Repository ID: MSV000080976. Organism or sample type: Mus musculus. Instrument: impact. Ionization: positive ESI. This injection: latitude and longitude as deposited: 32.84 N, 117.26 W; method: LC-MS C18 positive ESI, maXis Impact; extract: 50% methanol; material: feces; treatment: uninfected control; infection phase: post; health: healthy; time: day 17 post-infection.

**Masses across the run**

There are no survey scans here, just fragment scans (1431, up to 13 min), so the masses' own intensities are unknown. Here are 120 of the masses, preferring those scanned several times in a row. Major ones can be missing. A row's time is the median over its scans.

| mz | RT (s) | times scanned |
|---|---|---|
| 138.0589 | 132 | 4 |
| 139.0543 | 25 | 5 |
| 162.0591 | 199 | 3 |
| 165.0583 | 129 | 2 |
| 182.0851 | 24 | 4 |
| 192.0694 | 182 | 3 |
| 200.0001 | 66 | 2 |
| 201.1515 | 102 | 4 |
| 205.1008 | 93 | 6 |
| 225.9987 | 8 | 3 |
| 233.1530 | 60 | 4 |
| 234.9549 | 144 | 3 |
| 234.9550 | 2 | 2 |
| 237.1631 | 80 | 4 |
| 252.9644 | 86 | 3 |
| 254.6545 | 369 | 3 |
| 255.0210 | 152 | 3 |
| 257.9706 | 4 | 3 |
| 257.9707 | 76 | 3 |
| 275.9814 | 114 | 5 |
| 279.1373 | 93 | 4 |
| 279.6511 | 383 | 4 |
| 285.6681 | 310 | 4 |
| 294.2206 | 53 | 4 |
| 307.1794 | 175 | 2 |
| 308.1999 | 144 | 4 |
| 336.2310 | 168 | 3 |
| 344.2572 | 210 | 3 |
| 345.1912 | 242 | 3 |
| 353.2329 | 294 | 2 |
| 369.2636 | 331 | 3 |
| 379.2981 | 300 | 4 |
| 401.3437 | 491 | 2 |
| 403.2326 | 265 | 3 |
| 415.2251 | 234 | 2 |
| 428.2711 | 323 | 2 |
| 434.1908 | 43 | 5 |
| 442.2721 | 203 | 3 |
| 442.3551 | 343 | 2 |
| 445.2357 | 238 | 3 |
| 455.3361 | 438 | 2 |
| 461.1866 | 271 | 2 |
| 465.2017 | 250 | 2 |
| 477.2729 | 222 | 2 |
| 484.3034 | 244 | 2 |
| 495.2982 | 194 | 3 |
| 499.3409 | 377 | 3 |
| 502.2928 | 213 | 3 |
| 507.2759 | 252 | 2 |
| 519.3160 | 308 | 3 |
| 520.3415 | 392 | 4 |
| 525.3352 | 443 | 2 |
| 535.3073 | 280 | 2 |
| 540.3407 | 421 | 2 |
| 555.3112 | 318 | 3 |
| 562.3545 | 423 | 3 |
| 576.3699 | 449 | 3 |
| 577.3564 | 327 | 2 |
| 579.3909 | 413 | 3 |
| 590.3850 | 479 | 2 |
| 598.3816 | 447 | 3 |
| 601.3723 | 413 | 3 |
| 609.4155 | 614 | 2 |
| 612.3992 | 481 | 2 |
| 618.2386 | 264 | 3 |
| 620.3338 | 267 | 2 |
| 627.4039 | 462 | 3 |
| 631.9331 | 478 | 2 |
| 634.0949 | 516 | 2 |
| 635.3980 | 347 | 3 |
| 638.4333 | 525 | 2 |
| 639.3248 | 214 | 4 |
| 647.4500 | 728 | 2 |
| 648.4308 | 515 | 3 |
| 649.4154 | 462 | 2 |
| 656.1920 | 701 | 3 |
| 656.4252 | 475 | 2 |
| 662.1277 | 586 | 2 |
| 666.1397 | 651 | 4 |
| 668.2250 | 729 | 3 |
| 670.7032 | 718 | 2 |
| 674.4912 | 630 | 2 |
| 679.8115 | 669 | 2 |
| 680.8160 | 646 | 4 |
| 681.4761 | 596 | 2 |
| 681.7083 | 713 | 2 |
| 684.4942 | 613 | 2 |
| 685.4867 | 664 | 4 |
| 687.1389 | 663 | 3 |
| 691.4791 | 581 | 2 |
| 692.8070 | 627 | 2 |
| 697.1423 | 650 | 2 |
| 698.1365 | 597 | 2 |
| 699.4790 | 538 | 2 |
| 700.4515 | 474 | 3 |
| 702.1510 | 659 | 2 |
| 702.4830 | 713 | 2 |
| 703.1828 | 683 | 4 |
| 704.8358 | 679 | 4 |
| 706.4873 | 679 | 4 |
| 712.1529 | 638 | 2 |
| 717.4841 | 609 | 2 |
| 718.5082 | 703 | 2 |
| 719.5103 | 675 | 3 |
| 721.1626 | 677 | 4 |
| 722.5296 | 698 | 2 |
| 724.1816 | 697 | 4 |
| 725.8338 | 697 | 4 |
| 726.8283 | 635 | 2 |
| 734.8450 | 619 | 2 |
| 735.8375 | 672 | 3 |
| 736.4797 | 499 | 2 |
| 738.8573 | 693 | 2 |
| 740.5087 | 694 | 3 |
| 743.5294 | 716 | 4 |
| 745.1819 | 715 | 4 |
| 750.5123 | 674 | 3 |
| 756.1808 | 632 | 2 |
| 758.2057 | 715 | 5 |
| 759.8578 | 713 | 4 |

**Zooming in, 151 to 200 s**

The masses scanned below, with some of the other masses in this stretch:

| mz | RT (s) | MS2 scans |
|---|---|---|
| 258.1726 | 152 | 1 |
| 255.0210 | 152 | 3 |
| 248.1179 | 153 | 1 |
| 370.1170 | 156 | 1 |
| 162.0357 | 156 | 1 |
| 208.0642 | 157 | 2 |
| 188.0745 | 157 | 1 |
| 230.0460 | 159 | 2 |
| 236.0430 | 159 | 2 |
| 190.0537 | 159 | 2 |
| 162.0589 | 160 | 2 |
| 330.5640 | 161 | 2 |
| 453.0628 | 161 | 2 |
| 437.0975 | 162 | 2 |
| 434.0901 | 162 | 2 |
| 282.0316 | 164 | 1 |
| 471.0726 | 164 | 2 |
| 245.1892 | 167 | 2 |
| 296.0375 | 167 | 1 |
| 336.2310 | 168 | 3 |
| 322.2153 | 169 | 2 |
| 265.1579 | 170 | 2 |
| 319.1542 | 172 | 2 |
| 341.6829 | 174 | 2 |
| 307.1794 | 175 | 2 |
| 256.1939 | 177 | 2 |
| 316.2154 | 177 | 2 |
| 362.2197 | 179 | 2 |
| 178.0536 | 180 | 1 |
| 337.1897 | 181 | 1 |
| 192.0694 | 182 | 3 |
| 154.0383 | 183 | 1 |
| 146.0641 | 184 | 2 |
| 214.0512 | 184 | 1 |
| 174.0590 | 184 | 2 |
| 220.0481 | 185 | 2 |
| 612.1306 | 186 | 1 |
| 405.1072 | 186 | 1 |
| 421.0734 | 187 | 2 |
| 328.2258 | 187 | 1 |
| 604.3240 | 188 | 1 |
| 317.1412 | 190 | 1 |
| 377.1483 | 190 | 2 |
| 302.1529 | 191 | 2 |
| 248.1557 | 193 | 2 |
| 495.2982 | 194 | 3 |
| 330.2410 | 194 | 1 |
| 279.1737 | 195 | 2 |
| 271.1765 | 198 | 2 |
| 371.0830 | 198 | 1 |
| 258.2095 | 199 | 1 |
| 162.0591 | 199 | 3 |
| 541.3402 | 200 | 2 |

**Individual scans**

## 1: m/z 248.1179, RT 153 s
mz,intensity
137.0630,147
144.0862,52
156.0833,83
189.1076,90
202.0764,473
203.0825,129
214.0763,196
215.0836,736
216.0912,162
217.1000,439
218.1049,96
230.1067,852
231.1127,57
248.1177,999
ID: Precursor loses H2O to 230.1067, CH4O to 216.0912, C2H6O to 202.0764.

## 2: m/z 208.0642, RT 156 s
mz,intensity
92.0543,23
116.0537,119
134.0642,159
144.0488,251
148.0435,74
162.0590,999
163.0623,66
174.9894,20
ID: Ion C7H14NO4S+, likely [M+H]+ of C7H13NO4S; structure open. Likely class: Carboxylic acids and derivatives.
Peak formulas, by exact mass: 162.0590 = C6H12NO2S+ (loss of CH2O2) | 148.0435 = C5H10NO2S+ (loss of C2H4O2) | 144.0488 = C6H10NOS+ (loss of CH2O2 + H2O) | 134.0642 = C5H12NOS+ (loss of C2H2O3) | 116.0537 = C5H10NS+ (loss of C2H4O4)

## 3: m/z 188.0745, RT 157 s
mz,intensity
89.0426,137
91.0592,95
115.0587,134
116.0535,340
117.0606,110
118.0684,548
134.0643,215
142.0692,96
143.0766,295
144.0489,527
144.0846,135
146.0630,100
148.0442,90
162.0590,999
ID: Ion formula probably C8H14NO2S+. This spectrum alone may not be enough to confirm it.
Peak formulas, by exact mass: 162.0590 = C6H12NO2S+ (loss of C2H2) | 148.0442 = C5H10NO2S+ (loss of C3H4) | 144.0846 = C7H14NS+ (loss of CO2) | 144.0489 = C6H10NOS+ (loss of C2H4O) | 142.0692 = C7H12NS+ (loss of CH2O2) | 134.0643 = C5H12NOS+ (loss of C3H2O) | 118.0684 = C5H12NS+ (loss of C3H2O2) | 116.0535 = C5H10NS+ (loss of C3H4O2) | 115.0587 = C6H11S+ (loss of C2H3NO2) | 89.0426 = C4H9S+ (loss of C4H5NO2)
Ranked candidates for C8H13NO2S [M+H]+: 2-butan-2-yl-4,5-dihydro-1,3-thiazole-4-carboxylic acid, CCC(C)C1=NC(C(=O)O)CS1 (32%) | CCCCC1=NC(C(=O)O)CS1 (in silico) (4%) | other (64%)

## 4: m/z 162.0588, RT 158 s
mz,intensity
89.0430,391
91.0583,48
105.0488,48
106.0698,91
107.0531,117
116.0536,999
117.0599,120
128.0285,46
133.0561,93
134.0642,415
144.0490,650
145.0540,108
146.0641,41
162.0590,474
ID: Ion formula probably C6H12NO2S+. This scan alone may not settle the call.
Peak formulas, by exact mass: 162.0590 = C6H12NO2S+ (precursor) | 144.0490 = C6H10NOS+ (loss of H2O) | 134.0642 = C5H12NOS+ (loss of CO) | 116.0536 = C5H10NS+ (loss of CH2O2) | 107.0531 = C4H11OS+ (loss of C2HNO) | 106.0698 = C4H12NS+ (loss of C2O2) | 91.0583 = C4H11S+ (loss of C2HNO2) | 89.0430 = C4H9S+ (loss of C2H3NO2)

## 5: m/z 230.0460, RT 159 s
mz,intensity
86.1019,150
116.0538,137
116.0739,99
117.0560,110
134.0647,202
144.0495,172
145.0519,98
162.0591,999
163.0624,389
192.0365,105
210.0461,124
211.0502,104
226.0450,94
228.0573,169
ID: Elutes with scan 2, and the two masses fit one molecule, C7H13NO4S, as [M+H]+ there and [M+Na]+ here. So this ion is probably C7H13NNaO4S+.
Peak formulas, by exact mass: 162.0591 = C6H12NO2S+ (loss of CHNaO2) | 144.0495 = C6H10NOS+ (loss of CH3NaO3) | 134.0647 = C5H12NOS+ (loss of C2HNaO3) | 117.0560 = C5H9O3+ | 116.0538 = C5H10NS+

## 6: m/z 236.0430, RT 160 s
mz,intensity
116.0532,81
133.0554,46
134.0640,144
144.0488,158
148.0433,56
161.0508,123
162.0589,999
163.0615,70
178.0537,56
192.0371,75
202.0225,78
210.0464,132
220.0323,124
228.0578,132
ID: Formula candidates: C8H14NO3S2+, score 0.15.

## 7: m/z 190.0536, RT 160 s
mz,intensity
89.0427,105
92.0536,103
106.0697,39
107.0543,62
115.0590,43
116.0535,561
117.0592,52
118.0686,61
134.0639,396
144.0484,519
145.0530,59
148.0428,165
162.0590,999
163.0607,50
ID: Elutes with scan 2, and the two masses fit one molecule, C7H13NO4S, as [M+H]+ there and [M+H-H2O]+ here. Without that clue: Reads as metal adduct ion.

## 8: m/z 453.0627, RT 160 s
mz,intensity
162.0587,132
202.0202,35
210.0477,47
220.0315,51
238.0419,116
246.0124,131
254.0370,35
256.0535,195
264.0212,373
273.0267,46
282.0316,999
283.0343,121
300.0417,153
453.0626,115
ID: Formula candidates: C18H17N2O10S+, score 0.55. The first would be C18H16N2O10S as [M+H]+.

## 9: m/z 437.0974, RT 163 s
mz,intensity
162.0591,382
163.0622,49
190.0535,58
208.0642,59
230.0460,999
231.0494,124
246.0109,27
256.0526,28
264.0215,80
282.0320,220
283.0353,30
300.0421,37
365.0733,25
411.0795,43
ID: Ion formula probably C20H18N2NaO8+.
Peak formulas, by exact mass: 230.0460 = C12H8NO4+

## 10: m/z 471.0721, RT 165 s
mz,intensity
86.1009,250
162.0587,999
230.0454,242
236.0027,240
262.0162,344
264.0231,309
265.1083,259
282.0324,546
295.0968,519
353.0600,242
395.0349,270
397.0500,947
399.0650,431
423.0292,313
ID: Reads as metal adduct ion.

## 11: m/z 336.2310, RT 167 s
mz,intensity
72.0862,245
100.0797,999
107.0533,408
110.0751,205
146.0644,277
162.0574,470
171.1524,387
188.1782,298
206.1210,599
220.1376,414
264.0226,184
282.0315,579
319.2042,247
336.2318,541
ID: Ion formula probably C18H30N3O3+. This scan alone may not settle the call. Much of the strong signal is not assigned to this ion.

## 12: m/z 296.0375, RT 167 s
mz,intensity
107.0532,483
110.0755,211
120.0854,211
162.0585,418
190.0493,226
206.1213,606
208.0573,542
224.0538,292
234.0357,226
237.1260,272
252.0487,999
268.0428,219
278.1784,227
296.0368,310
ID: Precursor loses CO to 268.0428, CO2 to 252.0487.

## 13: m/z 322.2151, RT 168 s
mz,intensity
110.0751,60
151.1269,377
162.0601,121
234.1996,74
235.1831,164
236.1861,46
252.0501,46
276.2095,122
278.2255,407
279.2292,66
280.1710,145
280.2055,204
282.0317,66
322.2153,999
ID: Precursor loses C2H2O to 280.2055, CO2 to 278.2255, CH2O2 to 276.2095.

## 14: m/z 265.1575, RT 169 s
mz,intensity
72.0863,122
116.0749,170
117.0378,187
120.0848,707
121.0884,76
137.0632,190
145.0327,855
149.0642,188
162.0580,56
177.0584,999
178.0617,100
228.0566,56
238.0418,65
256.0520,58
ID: Ion C14H21N2O3+, likely [M+H]+ of C14H20N2O3; structure open. Much of the strong signal is not assigned to this ion.

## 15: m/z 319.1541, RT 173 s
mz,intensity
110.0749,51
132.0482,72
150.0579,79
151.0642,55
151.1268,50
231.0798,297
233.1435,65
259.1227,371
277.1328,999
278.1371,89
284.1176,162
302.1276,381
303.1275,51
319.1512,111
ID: Precursor loses NH3 to 302.1276, H2O + NH3 to 284.1176. Formula candidates: C12H24N4O4P+, score 0.37; C17H20N4NaO+, score 0.14.

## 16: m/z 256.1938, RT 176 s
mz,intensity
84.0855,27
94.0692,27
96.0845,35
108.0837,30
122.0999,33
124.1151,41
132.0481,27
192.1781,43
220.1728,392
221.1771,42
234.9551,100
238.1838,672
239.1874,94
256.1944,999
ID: Precursor loses H2O to 238.1838, 2 H2O to 220.1728.

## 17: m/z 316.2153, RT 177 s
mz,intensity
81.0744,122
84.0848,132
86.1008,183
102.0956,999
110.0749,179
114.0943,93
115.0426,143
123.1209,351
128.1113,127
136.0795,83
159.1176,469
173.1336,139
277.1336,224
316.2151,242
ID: Ion formula probably C16H30NO5+. This scan alone may not settle the call. Much of the strong signal is not assigned to this ion.

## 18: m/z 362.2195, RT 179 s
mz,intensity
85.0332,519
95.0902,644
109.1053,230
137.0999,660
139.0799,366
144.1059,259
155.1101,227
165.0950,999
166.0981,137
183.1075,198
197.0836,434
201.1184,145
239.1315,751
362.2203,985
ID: Ion formula probably C17H32NO7+. Much of the strong signal is not assigned to this ion.

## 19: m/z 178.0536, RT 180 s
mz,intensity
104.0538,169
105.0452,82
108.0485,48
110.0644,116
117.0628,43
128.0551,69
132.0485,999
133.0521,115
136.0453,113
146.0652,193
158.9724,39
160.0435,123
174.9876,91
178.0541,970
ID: Ion C6H12NO3S+, likely [M+H]+ of C6H11NO3S; structure open. Likely class: Carboxylic acids and derivatives. This scan alone may not settle the call.
Peak formulas, by exact mass: 178.0541 = C6H12NO3S+ (precursor) | 160.0435 = C6H10NO2S+ (loss of H2O) | 132.0485 = C5H10NOS+ (loss of CH2O2) | 108.0485 = C3H10NOS+ (loss of C3H2O2) | 104.0538 = C4H10NS+ (loss of C2H2O3)
Ranked candidates for C6H11NO3S [M+H]+: N-formyl-l-methionine, CSCCC(NC=O)C(=O)O (15%) | other (85%)

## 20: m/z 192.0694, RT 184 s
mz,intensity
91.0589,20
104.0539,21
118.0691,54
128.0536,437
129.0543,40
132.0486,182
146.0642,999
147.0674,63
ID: Tentatively N-acetyl-dl-methionine, CSCCC(NC(C)=O)C(=O)O (C7H13NO3S, [M+H]+). Likely class: Carboxylic acids and derivatives.
Peak formulas, by exact mass: 146.0642 = C6H12NOS+ (loss of CH2O2) | 132.0486 = C5H10NOS+ (loss of C2H4O2) | 128.0536 = C6H10NS+ (loss of CH2O2 + H2O) | 118.0691 = C5H12NS+ (loss of C2H2O3)
Ranked candidates for C7H13NO3S [M+H]+: N-acetyl-dl-methionine, CSCCC(NC(C)=O)C(=O)O (52%) | CC(=O)CNC(CCS)C(=O)O (5%) | other (43%)

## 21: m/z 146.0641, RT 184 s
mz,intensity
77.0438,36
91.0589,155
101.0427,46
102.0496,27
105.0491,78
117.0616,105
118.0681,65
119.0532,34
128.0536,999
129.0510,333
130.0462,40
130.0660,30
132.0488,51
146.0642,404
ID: Ion C6H12NOS+, likely [M+H]+ of C6H11NOS; structure open. This scan alone may not settle the call.
Peak formulas, by exact mass: 146.0642 = C6H12NOS+ (precursor) | 132.0488 = C5H10NOS+ (loss of CH2) | 128.0536 = C6H10NS+ (loss of H2O) | 101.0427 = C5H9S+ (loss of CH3NO) | 91.0589 = C4H11S+ (loss of C2HNO)

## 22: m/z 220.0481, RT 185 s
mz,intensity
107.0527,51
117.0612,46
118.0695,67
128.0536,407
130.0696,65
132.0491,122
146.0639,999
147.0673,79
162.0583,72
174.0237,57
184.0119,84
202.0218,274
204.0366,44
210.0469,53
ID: Formula candidates: C8H14NO2S2+, score 0.22.

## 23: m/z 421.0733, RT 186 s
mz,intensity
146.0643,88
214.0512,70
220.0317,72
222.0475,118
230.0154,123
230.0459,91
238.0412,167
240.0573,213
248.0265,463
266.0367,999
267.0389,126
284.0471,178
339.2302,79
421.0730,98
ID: Formula candidates: C18H17N2O8S+, score 0.11.

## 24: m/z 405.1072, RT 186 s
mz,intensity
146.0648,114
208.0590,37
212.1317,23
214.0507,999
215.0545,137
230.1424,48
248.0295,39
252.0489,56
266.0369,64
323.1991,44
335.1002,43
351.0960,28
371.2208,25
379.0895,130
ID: Ion formula probably C20H18N2NaO6+.
Peak formulas, by exact mass: 252.0489 = C9H11NNaO6+ | 214.0507 = C12H8NO3+

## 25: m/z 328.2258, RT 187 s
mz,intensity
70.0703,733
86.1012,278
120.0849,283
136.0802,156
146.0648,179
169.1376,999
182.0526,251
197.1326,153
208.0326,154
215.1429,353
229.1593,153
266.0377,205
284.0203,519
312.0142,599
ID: The ion is C16H30N3O4+. This scan alone may not settle the call. Much of the strong signal is not assigned to this ion.

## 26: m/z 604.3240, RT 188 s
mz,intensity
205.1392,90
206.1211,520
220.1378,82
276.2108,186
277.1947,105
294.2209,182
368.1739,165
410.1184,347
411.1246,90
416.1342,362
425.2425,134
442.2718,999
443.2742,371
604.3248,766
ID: Precursor loses C6H10O5 to 442.2718. Formula candidates: C35H46N3O4S+, score 0.32.

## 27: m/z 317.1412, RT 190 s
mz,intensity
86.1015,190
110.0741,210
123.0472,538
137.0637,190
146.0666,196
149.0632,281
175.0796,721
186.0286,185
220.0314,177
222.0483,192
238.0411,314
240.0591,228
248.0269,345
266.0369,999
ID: Ion formula probably C18H21O5+. This scan alone may not settle the call. Much of the strong signal is not assigned to this ion.

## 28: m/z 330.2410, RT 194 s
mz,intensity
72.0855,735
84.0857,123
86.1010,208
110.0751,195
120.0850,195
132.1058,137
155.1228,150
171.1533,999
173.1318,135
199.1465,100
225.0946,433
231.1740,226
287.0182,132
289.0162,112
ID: Ion formula probably C16H32N3O4+. Much of the strong signal is not assigned to this ion.

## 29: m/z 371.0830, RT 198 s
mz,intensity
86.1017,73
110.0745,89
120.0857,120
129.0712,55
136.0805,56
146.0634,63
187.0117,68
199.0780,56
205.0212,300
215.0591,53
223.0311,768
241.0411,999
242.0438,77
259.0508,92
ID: Reads as metal adduct ion. This scan alone may not settle the call.

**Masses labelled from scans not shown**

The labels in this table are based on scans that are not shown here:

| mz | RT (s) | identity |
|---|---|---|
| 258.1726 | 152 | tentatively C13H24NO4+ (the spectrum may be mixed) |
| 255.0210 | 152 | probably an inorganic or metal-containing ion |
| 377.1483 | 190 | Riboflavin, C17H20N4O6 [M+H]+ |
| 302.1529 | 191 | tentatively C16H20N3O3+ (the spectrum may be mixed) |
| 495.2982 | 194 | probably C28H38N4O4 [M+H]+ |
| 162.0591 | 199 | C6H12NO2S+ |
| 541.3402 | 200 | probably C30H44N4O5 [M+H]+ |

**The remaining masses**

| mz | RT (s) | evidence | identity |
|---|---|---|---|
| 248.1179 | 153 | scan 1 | no label |
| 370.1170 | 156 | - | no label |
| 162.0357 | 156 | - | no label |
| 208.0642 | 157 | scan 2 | probably C7H13NO4S [M+H]+ |
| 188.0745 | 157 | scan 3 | tentatively C8H14NO2S+ |
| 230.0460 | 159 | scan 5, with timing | probably [M+Na]+ of the molecule that gives 208.0642 (C7H13NO4S) |
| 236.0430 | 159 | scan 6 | no label |
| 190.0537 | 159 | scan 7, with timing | probably [M+H-H2O]+ of the molecule that gives 208.0642 (C7H13NO4S) |
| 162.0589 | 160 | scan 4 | tentatively C6H12NO2S+ |
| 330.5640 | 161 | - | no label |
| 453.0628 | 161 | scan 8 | no label |
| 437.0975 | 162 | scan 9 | tentatively C20H18N2NaO8+ |
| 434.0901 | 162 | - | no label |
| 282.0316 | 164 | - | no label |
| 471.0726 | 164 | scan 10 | probably a metal adduct ion |
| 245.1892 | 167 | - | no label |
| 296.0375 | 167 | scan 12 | no label |
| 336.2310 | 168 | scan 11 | tentatively C18H30N3O3+ (the spectrum may be mixed) |
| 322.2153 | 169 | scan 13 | no label |
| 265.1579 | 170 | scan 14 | probably C14H20N2O3 [M+H]+ (the spectrum may be mixed) |
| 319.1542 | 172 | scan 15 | no label |
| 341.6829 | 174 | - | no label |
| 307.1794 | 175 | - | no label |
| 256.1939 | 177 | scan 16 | no label |
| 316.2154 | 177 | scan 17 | tentatively C16H30NO5+ (the spectrum may be mixed) |
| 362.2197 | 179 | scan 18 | tentatively C17H32NO7+ (the spectrum may be mixed) |
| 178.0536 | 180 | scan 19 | probably C6H11NO3S [M+H]+ |
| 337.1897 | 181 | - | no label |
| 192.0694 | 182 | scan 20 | tentatively N-acetyl-dl-methionine, C7H13NO3S [M+H]+ |
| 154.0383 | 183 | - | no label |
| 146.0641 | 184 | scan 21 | probably C6H11NOS [M+H]+ |
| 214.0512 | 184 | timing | probably [M+Na]+ of the molecule that gives 192.0694 (tentatively N-acetyl-dl-methionine) |
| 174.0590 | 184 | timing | probably [M+H-H2O]+ of the molecule that gives 192.0694 (tentatively N-acetyl-dl-methionine) |
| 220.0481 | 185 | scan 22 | no label |
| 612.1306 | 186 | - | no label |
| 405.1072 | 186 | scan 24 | tentatively C20H18N2NaO6+ |
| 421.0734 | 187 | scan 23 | no label |
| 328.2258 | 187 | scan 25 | probably C16H30N3O4+ (the spectrum may be mixed) |
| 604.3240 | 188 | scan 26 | no label |
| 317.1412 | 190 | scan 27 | tentatively C18H21O5+ (the spectrum may be mixed) |
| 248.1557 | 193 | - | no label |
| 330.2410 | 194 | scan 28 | tentatively C16H32N3O4+ (the spectrum may be mixed) |
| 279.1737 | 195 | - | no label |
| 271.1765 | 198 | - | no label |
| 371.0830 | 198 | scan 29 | probably a metal adduct ion |
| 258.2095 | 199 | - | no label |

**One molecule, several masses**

- At 157 s, 3 masses probably come from one molecule, C7H13NO4S: 208.0642 [M+H]+, 230.0460 [M+Na]+ and 190.0537 [M+H-H2O]+.
- At 182 s, 3 masses probably come from one molecule, tentatively N-acetyl-dl-methionine (C7H13NO3S): 192.0694 [M+H]+, 214.0512 [M+Na]+ and 174.0590 [M+H-H2O]+.